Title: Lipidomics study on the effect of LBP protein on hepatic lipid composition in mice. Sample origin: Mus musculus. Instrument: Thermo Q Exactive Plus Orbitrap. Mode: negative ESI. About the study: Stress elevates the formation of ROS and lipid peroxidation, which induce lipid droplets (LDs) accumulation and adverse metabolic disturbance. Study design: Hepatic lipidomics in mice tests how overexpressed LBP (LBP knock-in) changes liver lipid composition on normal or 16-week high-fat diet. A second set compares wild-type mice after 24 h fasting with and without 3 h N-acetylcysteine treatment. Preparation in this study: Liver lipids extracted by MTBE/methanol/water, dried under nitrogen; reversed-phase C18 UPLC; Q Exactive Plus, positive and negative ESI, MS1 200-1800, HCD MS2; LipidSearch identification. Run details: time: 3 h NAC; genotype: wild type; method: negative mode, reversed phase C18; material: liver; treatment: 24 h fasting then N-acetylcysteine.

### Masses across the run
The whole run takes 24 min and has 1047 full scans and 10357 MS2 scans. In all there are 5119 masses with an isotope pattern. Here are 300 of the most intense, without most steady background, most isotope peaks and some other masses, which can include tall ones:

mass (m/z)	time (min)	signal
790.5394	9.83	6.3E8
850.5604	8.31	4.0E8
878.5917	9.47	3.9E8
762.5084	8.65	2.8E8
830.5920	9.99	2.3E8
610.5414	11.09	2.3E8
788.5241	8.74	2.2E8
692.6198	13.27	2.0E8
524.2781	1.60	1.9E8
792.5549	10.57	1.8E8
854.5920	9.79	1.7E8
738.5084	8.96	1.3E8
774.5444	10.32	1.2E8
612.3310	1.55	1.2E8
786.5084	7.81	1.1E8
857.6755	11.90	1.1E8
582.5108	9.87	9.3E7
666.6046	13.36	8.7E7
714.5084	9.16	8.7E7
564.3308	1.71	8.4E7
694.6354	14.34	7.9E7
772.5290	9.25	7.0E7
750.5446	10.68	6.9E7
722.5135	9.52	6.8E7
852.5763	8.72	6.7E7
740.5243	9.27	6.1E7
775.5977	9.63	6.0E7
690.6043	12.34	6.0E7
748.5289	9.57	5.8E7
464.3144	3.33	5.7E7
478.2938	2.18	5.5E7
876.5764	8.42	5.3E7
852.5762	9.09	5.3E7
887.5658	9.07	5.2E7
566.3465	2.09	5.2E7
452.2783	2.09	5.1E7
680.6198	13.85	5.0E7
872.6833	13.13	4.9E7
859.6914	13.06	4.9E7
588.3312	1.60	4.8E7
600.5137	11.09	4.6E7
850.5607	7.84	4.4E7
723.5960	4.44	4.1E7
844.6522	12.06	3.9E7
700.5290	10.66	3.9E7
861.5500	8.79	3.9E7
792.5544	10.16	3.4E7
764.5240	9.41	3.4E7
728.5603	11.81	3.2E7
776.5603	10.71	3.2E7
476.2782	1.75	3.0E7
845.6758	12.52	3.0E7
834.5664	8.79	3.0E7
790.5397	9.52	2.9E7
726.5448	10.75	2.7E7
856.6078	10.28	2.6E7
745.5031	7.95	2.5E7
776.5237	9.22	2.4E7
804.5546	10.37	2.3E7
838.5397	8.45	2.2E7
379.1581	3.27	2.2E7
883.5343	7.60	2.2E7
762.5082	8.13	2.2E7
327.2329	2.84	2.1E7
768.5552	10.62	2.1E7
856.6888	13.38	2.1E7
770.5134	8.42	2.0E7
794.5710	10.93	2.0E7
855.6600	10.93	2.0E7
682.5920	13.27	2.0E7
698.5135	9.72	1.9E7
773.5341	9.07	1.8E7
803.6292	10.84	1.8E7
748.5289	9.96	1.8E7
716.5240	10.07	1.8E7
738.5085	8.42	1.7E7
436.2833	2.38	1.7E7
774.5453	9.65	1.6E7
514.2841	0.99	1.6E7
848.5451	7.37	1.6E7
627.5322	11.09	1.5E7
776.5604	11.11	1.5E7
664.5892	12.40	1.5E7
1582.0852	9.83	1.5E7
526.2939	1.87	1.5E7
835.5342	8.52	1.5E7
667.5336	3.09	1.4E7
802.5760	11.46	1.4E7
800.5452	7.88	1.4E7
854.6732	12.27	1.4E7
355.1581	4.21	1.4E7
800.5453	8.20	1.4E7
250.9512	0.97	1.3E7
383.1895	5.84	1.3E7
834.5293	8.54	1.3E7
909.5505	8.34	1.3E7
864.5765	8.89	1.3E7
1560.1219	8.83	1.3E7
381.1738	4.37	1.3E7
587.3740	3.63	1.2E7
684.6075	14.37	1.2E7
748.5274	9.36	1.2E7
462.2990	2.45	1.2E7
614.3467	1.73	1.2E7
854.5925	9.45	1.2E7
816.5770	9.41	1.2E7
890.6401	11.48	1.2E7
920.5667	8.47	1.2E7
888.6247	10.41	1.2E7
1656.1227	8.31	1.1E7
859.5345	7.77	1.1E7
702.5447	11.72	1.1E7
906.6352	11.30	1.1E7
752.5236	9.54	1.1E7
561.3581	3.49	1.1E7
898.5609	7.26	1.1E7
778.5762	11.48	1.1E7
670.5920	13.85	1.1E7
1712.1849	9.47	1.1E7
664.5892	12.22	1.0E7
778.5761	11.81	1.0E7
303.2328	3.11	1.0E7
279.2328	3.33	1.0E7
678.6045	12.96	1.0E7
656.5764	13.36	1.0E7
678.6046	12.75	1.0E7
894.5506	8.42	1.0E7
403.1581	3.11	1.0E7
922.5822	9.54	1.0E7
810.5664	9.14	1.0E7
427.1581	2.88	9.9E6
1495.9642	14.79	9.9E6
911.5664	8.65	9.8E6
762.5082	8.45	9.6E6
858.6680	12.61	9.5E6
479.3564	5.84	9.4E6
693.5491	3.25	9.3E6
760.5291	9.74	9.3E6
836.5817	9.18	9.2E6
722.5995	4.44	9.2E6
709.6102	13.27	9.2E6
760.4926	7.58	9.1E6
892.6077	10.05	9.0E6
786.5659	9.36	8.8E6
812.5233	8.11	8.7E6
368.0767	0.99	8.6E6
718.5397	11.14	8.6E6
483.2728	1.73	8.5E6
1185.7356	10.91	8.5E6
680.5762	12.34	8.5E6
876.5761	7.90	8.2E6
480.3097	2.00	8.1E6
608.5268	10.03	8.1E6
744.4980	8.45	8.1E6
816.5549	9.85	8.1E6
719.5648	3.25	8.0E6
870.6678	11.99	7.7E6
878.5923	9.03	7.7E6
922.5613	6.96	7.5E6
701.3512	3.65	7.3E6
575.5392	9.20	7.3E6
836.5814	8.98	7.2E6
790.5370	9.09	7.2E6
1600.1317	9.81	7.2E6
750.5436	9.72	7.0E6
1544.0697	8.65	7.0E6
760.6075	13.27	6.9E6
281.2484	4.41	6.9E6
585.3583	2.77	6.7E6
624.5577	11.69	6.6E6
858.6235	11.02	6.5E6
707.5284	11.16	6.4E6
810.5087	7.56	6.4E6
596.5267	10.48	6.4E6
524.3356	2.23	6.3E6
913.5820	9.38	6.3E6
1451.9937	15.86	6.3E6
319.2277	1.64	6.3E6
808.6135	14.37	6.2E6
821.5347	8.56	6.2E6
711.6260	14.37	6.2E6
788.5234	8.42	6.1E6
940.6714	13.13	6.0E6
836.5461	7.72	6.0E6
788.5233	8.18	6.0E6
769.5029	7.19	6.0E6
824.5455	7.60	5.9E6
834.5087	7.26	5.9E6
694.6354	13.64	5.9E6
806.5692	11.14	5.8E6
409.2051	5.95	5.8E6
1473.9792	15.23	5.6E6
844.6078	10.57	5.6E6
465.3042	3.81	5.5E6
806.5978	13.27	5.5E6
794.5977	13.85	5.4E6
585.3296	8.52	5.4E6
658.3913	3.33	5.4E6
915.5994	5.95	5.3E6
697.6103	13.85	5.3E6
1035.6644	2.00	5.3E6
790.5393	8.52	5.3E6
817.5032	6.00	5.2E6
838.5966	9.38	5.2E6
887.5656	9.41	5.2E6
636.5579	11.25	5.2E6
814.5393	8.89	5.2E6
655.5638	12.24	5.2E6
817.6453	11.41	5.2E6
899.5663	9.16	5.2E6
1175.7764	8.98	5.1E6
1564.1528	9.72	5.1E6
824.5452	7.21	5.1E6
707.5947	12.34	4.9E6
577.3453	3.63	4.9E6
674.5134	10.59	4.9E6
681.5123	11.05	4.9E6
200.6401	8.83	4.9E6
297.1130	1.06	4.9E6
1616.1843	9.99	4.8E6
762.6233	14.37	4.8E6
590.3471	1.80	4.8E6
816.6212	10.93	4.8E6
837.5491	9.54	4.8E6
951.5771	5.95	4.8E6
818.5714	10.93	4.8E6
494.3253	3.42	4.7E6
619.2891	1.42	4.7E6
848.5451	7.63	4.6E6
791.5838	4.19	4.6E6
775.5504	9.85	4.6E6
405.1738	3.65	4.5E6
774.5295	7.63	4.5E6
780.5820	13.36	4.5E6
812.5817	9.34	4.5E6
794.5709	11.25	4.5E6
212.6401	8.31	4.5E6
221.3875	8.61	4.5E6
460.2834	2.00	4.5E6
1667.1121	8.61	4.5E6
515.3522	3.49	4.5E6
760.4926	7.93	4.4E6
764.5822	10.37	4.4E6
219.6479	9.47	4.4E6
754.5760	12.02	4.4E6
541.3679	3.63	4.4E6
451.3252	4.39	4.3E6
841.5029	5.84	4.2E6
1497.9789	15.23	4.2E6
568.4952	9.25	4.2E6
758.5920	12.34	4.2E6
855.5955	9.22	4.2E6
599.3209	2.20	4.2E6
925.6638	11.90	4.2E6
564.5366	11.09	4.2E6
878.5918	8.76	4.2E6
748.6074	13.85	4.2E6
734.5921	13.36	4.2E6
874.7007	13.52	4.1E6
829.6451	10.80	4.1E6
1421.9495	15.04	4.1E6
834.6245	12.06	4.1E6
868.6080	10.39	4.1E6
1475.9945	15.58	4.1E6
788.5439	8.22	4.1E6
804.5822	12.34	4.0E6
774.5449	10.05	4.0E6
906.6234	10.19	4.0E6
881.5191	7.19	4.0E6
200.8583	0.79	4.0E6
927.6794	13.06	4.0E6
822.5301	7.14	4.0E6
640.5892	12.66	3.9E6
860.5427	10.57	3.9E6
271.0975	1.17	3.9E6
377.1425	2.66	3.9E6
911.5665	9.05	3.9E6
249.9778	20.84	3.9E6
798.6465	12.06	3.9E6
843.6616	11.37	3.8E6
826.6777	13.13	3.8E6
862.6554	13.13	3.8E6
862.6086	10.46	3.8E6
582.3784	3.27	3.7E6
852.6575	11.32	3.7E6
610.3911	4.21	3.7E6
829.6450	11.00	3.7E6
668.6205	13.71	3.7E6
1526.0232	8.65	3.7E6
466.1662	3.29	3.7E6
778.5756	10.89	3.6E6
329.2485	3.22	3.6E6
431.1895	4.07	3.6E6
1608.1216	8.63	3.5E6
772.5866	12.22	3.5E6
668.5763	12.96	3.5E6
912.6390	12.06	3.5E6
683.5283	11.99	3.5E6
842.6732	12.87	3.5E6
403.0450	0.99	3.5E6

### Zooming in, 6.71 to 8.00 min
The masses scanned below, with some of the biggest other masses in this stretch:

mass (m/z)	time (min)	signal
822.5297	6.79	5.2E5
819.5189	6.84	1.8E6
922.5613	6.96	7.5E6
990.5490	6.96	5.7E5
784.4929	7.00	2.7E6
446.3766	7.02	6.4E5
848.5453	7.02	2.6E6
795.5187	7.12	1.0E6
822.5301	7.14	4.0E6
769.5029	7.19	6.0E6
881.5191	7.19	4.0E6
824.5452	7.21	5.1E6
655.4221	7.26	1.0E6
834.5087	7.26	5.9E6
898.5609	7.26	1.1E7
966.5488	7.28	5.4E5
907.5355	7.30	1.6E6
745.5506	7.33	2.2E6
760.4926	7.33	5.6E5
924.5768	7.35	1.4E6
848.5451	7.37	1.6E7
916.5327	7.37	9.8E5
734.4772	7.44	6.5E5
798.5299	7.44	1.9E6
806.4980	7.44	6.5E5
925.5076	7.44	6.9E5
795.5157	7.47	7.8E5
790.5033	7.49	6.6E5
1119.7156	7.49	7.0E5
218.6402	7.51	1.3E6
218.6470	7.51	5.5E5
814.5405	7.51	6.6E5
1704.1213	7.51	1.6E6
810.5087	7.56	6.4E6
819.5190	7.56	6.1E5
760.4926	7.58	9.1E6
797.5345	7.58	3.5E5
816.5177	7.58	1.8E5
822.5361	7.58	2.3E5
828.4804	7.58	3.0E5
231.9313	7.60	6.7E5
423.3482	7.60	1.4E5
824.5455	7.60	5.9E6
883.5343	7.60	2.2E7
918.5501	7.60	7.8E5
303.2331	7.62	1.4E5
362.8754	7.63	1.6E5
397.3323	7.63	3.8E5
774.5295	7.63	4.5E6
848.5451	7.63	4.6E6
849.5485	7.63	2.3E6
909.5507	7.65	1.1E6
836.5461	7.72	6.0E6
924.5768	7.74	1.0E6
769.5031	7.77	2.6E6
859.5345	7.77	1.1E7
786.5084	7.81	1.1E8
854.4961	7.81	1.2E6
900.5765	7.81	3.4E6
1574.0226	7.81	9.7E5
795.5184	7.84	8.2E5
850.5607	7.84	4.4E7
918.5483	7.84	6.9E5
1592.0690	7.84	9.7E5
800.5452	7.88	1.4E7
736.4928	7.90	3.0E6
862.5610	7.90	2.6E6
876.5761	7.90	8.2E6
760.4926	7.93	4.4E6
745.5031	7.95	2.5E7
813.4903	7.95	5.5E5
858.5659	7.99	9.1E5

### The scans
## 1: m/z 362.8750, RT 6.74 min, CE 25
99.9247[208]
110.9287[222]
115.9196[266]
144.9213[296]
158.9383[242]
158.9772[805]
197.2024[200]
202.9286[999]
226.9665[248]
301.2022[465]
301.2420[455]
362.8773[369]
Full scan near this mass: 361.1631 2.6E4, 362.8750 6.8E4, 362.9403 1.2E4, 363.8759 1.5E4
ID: Likely inorganic or metal-containing ion. Estimated probability 0.80.

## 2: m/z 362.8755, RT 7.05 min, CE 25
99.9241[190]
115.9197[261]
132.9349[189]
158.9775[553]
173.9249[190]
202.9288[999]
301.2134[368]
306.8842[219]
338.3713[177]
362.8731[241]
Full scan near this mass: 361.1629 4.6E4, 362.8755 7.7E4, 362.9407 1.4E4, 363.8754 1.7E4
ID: Likely inorganic or metal-containing ion. Estimated probability 0.80.

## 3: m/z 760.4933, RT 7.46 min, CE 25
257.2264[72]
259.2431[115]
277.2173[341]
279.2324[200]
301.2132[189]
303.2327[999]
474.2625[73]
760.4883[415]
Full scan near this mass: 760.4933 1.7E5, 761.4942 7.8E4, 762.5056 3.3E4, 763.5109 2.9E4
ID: Ion C43H71NO8P-, likely [M-H]- of C43H72NO8P; structure open. Estimated probability 0.99. Likely class: Glycerophospholipids.
Peak assignments: 257.2264 C19H29-; 259.2431 C19H31-; 277.2173 C18H29O2-; 279.2324 C18H31O2-; 303.2327 C20H31O2-; 474.2625 C23H41NO7P-; 760.4883 precursor

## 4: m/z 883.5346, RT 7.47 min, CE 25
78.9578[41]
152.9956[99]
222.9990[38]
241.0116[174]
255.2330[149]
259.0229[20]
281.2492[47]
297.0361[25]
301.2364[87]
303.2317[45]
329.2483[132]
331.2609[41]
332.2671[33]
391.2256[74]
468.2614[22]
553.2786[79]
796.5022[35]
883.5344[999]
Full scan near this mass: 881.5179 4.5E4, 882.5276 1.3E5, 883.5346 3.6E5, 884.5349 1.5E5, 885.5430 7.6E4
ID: Level 3: PI 38:5 | C47H81O13P | [M-H]-.
Peak assignments: 152.9956 C3H6O5P-; 241.0116 C6H10O8P-; 255.2330 C16H31O2-; 259.0229 C6H12O9P-; 281.2492 C18H33O2-; 303.2317 C20H31O2-; 329.2483 C22H33O2-; 391.2256 C19H36O6P-; 553.2786 C25H46O11P-; 883.5344 precursor

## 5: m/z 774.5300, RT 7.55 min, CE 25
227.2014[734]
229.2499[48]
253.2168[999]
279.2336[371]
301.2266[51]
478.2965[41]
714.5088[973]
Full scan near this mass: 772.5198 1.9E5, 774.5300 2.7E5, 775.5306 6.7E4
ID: [M+HCOO]- of PC 32:2, C40H76NO8P (rule-based lipid annotation).
Peak assignments: 227.2014 C14H27O2-; 253.2168 C16H29O2-; 279.2336 C18H31O2-; 714.5088 C39H73NO8P- loss of C2H4O2

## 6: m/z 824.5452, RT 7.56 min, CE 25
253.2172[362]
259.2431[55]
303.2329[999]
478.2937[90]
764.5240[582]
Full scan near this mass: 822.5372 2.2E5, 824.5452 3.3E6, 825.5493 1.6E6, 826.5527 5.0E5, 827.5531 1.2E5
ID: Lipid: PC 16:1_20:4 (C44H78NO8P, [M+HCOO]-).
Peak assignments: 253.2172 C16H29O2-; 259.2431 C19H31-; 303.2329 C20H31O2-; 478.2937 C23H45NO7P-; 764.5240 C43H75NO8P- loss of C2H4O2

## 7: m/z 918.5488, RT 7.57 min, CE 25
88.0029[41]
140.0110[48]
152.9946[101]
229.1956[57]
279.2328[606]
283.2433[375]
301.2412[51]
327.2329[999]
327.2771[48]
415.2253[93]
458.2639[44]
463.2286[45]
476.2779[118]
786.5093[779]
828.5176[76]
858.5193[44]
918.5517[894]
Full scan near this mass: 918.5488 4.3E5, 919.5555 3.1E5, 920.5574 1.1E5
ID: Tentatively the lipid PS 42:8 (C48H78NO10P, [M+CH3COO]-). Estimated probability 0.64.
Peak assignments: 140.0110 C2H7NO4P-; 229.1956 C17H25-; 279.2328 C18H31O2-; 283.2433 C21H31-; 327.2329 C22H31O2-; 415.2253 C21H36O6P-; 463.2286 C32H31O3-; 476.2779 C23H43NO7P-; 786.5093 C45H73NO8P- loss of C5H8O4; 828.5176 C47H75NO9P- loss of C3H6O3; 918.5517 precursor

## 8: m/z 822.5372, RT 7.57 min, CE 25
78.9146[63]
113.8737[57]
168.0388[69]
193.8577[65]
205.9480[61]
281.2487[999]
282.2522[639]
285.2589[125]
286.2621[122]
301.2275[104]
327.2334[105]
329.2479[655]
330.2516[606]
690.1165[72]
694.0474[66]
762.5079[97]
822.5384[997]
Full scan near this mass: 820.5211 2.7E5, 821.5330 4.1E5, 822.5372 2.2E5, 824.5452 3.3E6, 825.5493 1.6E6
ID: Ion formula probably C46H78O10P-.

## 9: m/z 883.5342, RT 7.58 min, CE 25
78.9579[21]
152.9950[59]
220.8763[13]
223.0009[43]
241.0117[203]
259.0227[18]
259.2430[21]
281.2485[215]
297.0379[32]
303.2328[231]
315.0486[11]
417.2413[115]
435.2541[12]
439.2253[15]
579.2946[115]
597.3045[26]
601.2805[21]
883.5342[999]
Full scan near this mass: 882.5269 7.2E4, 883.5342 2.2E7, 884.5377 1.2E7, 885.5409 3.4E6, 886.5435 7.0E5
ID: Lipid: PI 18:1_20:4 (C47H81O13P, [M-H]-). Chain lengths come from the fragments; sn-positions and double-bond positions are open.
Peak assignments: 152.9950 C3H6O5P-; 223.0009 C6H8O7P-; 241.0117 C6H10O8P-; 259.0227 C6H12O9P-; 259.2430 C19H31-; 281.2485 C18H33O2-; 297.0379 C9H14O9P-; 303.2328 C20H31O2-; 315.0486 C9H16O10P-; 417.2413 C21H38O6P-; 435.2541 C28H35O4-; 439.2253 C23H36O6P-; 579.2946 C27H48O11P-; 597.3045 C27H50O12P-; 883.5342 precursor

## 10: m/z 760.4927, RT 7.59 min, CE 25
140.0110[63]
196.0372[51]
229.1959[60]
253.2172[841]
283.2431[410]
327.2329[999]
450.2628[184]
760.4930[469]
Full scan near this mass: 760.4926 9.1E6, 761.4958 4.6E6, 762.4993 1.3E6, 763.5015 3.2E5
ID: Level 3: PE 16:1_22:6 | C43H72NO8P | [M-H]-.
Peak assignments: 140.0110 C2H7NO4P-; 196.0372 C5H11NO5P-; 229.1959 C17H25-; 253.2172 C16H29O2-; 283.2431 C21H31-; 327.2329 C22H31O2-; 450.2628 C21H41NO7P-; 760.4930 precursor

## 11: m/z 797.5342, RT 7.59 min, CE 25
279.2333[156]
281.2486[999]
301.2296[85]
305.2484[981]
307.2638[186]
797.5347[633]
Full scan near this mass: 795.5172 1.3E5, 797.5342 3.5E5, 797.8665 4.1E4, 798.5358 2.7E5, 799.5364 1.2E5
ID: Ion C44H78O10P-, likely [M-H]- of C44H79O10P; structure open. Estimated probability 1.00. Likely class: Glycerophospholipids.
Peak assignments: 279.2333 C18H31O2-; 281.2486 C18H33O2-; 305.2484 C20H33O2-; 307.2638 C20H35O2-; 797.5347 precursor

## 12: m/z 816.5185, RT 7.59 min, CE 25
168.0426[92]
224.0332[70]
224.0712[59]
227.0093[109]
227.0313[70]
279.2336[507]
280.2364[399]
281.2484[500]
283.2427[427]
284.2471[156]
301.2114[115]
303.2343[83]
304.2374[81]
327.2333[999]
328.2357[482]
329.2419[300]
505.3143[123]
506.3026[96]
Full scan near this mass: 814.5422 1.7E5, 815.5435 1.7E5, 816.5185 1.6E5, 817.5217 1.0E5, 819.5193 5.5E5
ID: Ion C46H75NO9P-, likely [M-H]- of C46H76NO9P; structure open. This scan alone may not settle the call. Estimated probability 0.75.
Peak assignments: 168.0426 C4H11NO4P-; 224.0332 C6H11NO6P-; 224.0712 C14H10NO2-; 279.2336 C18H31O2-; 281.2484 C18H33O2-; 283.2427 C21H31-; 327.2333 C22H31O2-; 506.3026 C28H45NO5P-

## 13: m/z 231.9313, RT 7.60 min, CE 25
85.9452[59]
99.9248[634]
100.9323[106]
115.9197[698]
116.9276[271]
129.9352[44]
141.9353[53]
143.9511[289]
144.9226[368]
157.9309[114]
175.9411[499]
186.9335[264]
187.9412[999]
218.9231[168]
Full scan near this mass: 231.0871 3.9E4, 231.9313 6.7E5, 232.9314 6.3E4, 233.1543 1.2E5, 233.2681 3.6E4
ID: Likely inorganic or metal-containing ion. Estimated probability 0.80.

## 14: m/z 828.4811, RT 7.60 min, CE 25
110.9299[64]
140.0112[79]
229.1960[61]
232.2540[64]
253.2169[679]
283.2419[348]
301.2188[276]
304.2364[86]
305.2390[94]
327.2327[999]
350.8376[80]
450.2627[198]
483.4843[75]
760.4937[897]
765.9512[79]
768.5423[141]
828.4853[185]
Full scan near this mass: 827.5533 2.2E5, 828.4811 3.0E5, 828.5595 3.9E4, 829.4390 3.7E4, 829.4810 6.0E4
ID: Appears at about the same time as scan 10, and together they fit one molecule, C43H72NO8P, as [M-H]- there and [M-H+HCOONa]- here. Tentatively the lipid PE 38:7 (C43H72NO8P, [M-H+HCOONa]-). Another ion of the same compound would help confirm this. Estimated probability 0.55.
Peak assignments: 229.1960 C17H25-; 253.2169 C16H29O2-; 283.2419 C21H31-; 327.2327 C22H31O2-; 760.4937 C43H71NO8P- loss of CHNaO2; 828.4853 precursor

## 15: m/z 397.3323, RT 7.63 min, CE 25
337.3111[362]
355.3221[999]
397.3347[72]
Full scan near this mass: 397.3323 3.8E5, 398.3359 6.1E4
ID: The ion is C24H45O4-. Estimated probability 1.00.
Peak assignments: 337.3111 C22H41O2- loss of C2H4O2; 355.3221 C22H43O3- loss of C2H2O; 397.3347 precursor

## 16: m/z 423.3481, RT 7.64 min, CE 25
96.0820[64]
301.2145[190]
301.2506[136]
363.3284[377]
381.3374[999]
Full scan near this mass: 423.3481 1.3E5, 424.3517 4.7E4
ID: The ion is C26H47O4-. Estimated probability 0.99.
Peak assignments: 381.3374 C24H45O3- loss of C2H2O

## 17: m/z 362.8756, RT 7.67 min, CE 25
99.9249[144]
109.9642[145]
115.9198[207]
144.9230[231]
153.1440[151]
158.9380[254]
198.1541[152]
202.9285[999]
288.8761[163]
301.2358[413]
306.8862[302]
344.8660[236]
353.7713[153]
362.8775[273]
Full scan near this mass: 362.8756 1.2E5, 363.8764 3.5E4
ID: Likely inorganic or metal-containing ion. Estimated probability 0.80.

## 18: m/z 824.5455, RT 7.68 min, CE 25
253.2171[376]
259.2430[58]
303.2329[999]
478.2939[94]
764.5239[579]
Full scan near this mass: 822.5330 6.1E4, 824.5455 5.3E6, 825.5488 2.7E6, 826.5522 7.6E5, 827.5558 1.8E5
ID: PC 16:1_20:4, C44H78NO8P, [M+HCOO]-; phosphatidylcholine by its class-specific fragments.
Peak assignments: 253.2171 C16H29O2-; 259.2430 C19H31-; 303.2329 C20H31O2-; 478.2939 C23H45NO7P-; 764.5239 C43H75NO8P- loss of C2H4O2

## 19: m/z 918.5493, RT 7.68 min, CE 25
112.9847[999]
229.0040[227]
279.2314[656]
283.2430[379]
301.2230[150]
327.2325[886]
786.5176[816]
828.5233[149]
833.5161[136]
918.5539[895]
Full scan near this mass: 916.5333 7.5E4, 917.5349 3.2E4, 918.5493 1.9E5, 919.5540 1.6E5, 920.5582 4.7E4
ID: Ion formula probably C50H81NO12P-.

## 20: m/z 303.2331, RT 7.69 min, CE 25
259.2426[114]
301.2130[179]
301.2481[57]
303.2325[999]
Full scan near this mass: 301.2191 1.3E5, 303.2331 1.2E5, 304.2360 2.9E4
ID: The ion is C20H31O2-. May be an in-source fragment.

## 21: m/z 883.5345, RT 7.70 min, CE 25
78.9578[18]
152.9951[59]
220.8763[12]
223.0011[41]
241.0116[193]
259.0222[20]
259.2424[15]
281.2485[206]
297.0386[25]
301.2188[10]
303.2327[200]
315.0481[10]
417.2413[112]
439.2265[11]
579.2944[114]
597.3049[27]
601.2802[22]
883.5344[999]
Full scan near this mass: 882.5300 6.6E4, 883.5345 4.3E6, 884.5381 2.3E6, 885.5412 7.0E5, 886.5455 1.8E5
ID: Level 3: PI 18:1_20:4 | C47H81O13P | [M-H]-. Double-bond positions are not determined.
Peak assignments: 152.9951 C3H6O5P-; 223.0011 C6H8O7P-; 241.0116 C6H10O8P-; 259.0222 C6H12O9P-; 259.2424 C19H31-; 281.2485 C18H33O2-; 297.0386 C9H14O9P-; 303.2327 C20H31O2-; 315.0481 C9H16O10P-; 417.2413 C21H38O6P-; 439.2265 C30H31O3-; 579.2944 C27H48O11P-; 597.3049 C27H50O12P-; 883.5344 precursor

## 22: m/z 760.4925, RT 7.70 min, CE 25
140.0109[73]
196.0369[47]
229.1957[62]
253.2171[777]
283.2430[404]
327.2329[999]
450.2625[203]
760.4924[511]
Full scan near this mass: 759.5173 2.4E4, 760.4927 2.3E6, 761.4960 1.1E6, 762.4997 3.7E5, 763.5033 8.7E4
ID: PE 16:1_22:6, C43H72NO8P, [M-H]-; phosphatidylethanolamine by its class-specific fragments.
Peak assignments: 140.0109 C2H7NO4P-; 196.0369 C5H11NO5P-; 229.1957 C17H25-; 253.2171 C16H29O2-; 283.2430 C21H31-; 327.2329 C22H31O2-; 450.2625 C21H41NO7P-; 760.4924 precursor

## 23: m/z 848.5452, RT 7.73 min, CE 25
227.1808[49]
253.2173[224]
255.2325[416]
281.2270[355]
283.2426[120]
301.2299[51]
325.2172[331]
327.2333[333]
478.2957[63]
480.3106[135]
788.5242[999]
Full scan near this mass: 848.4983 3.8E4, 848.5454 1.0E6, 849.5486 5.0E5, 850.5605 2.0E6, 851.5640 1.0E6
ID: Fragments are those of a phosphatidylcholine. Mass fits PC 16:1_22:6, C46H78NO8P, as [M+HCOO]-.
Peak assignments: 227.1808 C17H23-; 253.2173 C16H29O2-; 255.2325 C16H31O2-; 281.2270 C21H29-; 283.2426 C21H31-; 325.2172 C22H29O2-; 327.2333 C22H31O2-; 478.2957 C30H40NO4-; 480.3106 C30H42NO4-; 788.5242 C45H75NO8P- loss of C2H4O2

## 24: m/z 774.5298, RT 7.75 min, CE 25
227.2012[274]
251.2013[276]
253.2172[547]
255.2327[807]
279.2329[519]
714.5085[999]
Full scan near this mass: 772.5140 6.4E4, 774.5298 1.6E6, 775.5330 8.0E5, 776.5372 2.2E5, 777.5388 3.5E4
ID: PC 32:2, C40H76NO8P, [M+HCOO]-; phosphatidylcholine by its class-specific fragments. Only the total of carbons and double bonds is known.
Peak assignments: 227.2012 C14H27O2-; 251.2013 C16H27O2-; 253.2172 C16H29O2-; 255.2327 C16H31O2-; 279.2329 C18H31O2-; 714.5085 C39H73NO8P- loss of C2H4O2

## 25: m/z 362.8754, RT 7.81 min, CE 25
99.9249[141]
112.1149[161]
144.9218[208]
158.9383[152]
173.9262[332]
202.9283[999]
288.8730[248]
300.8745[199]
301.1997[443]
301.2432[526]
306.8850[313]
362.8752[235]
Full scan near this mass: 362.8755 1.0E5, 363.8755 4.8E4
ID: Likely inorganic or metal-containing ion. Estimated probability 0.80.

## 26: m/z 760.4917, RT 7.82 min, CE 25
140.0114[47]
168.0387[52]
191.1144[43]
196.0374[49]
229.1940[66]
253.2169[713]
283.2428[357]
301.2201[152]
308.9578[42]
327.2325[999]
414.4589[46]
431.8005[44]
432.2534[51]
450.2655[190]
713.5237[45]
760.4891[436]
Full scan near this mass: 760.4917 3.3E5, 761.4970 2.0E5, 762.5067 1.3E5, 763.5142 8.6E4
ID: Lipid: PE 16:1_22:6 (C43H72NO8P, [M-H]-). Double-bond positions are not determined.
Peak assignments: 140.0114 C2H7NO4P-; 196.0374 C5H11NO5P-; 253.2169 C16H29O2-; 283.2428 C21H31-; 327.2325 C22H31O2-; 450.2655 C28H36NO4-; 760.4891 precursor

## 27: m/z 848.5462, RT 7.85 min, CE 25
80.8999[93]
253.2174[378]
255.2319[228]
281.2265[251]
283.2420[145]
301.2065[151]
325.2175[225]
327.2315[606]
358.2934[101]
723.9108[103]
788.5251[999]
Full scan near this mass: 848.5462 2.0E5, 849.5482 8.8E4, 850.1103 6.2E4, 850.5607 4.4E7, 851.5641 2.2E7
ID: The fragments point to phosphatidylcholine: PC 16:1_22:6, C46H78NO8P, [M+HCOO]-.
Peak assignments: 253.2174 C16H29O2-; 255.2319 C16H31O2-; 281.2265 C21H29-; 283.2420 C21H31-; 325.2175 C22H29O2-; 788.5251 C45H75NO8P- loss of C2H4O2

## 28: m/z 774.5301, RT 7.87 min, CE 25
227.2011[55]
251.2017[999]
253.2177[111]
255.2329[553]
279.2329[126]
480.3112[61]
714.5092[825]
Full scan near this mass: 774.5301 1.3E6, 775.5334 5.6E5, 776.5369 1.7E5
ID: The fragments point to phosphatidylcholine: PC 16:0_16:2, C40H76NO8P, [M+HCOO]-.
Peak assignments: 227.2011 C14H27O2-; 251.2017 C16H27O2-; 253.2177 C16H29O2-; 255.2329 C16H31O2-; 279.2329 C18H31O2-; 714.5092 C39H73NO8P- loss of C2H4O2

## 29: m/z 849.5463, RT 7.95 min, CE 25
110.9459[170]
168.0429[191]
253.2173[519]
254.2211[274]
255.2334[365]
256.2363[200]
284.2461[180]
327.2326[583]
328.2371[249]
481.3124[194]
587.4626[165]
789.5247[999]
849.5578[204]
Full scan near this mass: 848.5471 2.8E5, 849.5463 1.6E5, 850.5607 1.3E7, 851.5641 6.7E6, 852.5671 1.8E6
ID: The ion is C47H79NO10P-. The selected precursor is its M+1 isotope peak.

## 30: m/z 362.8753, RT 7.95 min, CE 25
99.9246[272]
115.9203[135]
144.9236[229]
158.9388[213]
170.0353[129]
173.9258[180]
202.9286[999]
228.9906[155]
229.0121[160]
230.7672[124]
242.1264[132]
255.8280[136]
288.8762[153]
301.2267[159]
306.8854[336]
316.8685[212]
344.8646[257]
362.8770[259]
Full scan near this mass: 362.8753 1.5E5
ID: Likely inorganic or metal-containing ion. Estimated probability 0.80.

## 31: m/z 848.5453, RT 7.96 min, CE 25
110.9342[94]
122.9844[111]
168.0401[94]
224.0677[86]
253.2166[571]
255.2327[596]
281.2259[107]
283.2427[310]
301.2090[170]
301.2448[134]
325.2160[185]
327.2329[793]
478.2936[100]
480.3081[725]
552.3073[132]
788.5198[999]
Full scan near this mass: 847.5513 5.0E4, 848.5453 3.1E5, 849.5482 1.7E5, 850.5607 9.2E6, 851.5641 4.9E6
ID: Level 3: PC 16:1_22:6 | C46H78NO8P | [M+HCOO]-.
Peak assignments: 122.9844 C2H4O4P-; 253.2166 C16H29O2-; 255.2327 C16H31O2-; 283.2427 C21H31-; 327.2329 C22H31O2-; 478.2936 C23H45NO7P-; 480.3081 C23H47NO7P-

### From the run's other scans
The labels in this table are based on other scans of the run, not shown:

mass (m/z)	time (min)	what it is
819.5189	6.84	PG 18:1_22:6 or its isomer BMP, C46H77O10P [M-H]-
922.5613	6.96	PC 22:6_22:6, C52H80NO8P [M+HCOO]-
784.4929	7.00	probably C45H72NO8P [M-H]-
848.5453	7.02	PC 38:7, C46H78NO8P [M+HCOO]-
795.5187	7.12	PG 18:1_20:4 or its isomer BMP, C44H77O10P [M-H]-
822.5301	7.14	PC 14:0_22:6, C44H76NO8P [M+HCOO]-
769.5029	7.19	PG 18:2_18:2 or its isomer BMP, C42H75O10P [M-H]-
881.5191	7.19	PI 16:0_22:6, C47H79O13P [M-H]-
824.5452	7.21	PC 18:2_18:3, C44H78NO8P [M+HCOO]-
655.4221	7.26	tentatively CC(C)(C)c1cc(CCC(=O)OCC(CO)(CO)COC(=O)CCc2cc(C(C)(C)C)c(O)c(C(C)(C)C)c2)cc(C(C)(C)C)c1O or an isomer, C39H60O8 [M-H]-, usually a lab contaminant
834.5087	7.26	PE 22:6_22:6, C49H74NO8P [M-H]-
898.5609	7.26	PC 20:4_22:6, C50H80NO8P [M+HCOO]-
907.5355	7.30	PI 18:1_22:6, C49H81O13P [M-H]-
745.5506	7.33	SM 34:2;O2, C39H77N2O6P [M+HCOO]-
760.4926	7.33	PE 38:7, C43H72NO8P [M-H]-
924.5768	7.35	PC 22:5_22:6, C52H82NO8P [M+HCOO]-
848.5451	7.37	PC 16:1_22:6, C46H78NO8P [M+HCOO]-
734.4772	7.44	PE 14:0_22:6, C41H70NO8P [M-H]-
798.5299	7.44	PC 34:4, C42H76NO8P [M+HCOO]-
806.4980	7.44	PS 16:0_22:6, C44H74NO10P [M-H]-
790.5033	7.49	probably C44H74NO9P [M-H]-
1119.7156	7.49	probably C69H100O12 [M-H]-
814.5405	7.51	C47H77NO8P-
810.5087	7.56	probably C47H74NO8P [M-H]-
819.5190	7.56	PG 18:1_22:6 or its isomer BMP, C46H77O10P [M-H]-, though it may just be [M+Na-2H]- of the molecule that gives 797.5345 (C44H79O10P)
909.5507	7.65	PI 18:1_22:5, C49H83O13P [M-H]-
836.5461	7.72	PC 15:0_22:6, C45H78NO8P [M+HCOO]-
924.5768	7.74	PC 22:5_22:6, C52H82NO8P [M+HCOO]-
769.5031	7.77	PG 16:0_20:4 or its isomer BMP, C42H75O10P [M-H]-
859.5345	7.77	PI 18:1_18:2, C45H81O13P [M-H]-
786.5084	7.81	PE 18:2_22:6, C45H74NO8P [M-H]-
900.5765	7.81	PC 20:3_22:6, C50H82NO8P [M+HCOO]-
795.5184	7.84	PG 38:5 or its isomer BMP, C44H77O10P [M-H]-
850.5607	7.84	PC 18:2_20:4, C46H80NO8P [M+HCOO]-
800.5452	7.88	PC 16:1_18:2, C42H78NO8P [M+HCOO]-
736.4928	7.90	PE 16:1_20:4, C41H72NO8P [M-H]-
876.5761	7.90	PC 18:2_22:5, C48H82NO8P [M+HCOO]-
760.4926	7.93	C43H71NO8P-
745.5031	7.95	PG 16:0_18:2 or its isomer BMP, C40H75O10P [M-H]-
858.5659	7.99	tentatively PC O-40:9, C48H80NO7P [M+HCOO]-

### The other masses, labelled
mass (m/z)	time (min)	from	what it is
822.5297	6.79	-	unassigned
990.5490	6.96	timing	probably [M+HCOO+HCOONa]- of the molecule that gives 922.5613 (PC 22:6_22:6)
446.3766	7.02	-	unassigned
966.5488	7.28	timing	probably [M+HCOO+HCOONa]- of the molecule that gives 898.5609 (PC 20:4_22:6)
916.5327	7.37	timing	probably [M+HCOO+HCOONa]- of the molecule that gives 848.5451 (PC 16:1_22:6)
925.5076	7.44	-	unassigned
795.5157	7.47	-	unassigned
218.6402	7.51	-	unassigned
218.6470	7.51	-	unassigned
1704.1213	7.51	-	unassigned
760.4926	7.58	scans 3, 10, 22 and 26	PE 16:1_22:6, C43H72NO8P [M-H]-
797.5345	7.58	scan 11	probably C44H79O10P [M-H]-
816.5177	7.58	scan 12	probably C46H76NO9P [M-H]-
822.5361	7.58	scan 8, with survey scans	probably an isotope peak of 821.5320
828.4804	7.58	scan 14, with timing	probably [M-H+HCOONa]- of the molecule that gives 760.4926 (PE 16:1_22:6)
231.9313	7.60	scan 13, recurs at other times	probably an inorganic or metal-containing ion (perhaps background, or a peak's tail)
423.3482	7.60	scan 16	C26H47O4-
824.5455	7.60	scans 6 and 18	PC 16:1_20:4, C44H78NO8P [M+HCOO]-
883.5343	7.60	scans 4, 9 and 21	PI 38:5, C47H81O13P [M-H]-
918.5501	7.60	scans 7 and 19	tentatively PS 42:8, C48H78NO10P [M+CH3COO]-
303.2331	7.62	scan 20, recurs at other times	probably C20H31O2- (perhaps background, or a peak's tail)
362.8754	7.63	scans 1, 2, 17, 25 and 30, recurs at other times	probably an inorganic or metal-containing ion (perhaps background, or a peak's tail)
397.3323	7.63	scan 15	C24H45O4-
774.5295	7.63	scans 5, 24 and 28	PC 32:2, C40H76NO8P [M+HCOO]-
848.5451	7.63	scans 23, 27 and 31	PC 16:1_22:6, C46H78NO8P [M+HCOO]-
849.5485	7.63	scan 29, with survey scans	probably an isotope peak of 848.5451
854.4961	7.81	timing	probably [M-H+HCOONa]- of the molecule that gives 786.5084 (PE 18:2_22:6)
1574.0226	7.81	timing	probably [2M-H]- of the molecule that gives 786.5084 (PE 18:2_22:6)
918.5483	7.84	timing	probably [M+HCOO+HCOONa]- of the molecule that gives 850.5607 (PC 18:2_20:4)
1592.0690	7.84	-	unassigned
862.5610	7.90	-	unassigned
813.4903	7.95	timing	probably [M-H+HCOONa]- of the molecule that gives 745.5031 (PG 16:0_18:2 or its isomer BMP)

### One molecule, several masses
- At 6.96 min, 2 masses probably come from one molecule, PC 22:6_22:6 (C52H80NO8P): 922.5613 [M+HCOO]- and 990.5490 [M+HCOO+HCOONa]-.
- At 7.26 min, 2 masses probably come from one molecule, PC 20:4_22:6 (C50H80NO8P): 898.5609 [M+HCOO]- and 966.5488 [M+HCOO+HCOONa]-.
- At 7.37 min, 2 masses probably come from one molecule, PC 16:1_22:6 (C46H78NO8P): 848.5451 [M+HCOO]- and 916.5327 [M+HCOO+HCOONa]-.
- At 7.58 min, 2 masses probably come from one molecule, PE 16:1_22:6 (C43H72NO8P): 760.4926 [M-H]- and 828.4804 [M-H+HCOONa]-.
- At 7.81 min, 3 masses probably come from one molecule, PE 18:2_22:6 (C45H74NO8P): 786.5084 [M-H]-, 854.4961 [M-H+HCOONa]- and 1574.0226 [2M-H]-.
- At 7.84 min, 2 masses probably come from one molecule, PC 18:2_20:4 (C46H80NO8P): 850.5607 [M+HCOO]- and 918.5483 [M+HCOO+HCOONa]-.
- At 7.95 min, 2 masses probably come from one molecule, PG 16:0_18:2 or its isomer BMP (C40H75O10P): 745.5031 [M-H]- and 813.4903 [M-H+HCOONa]-.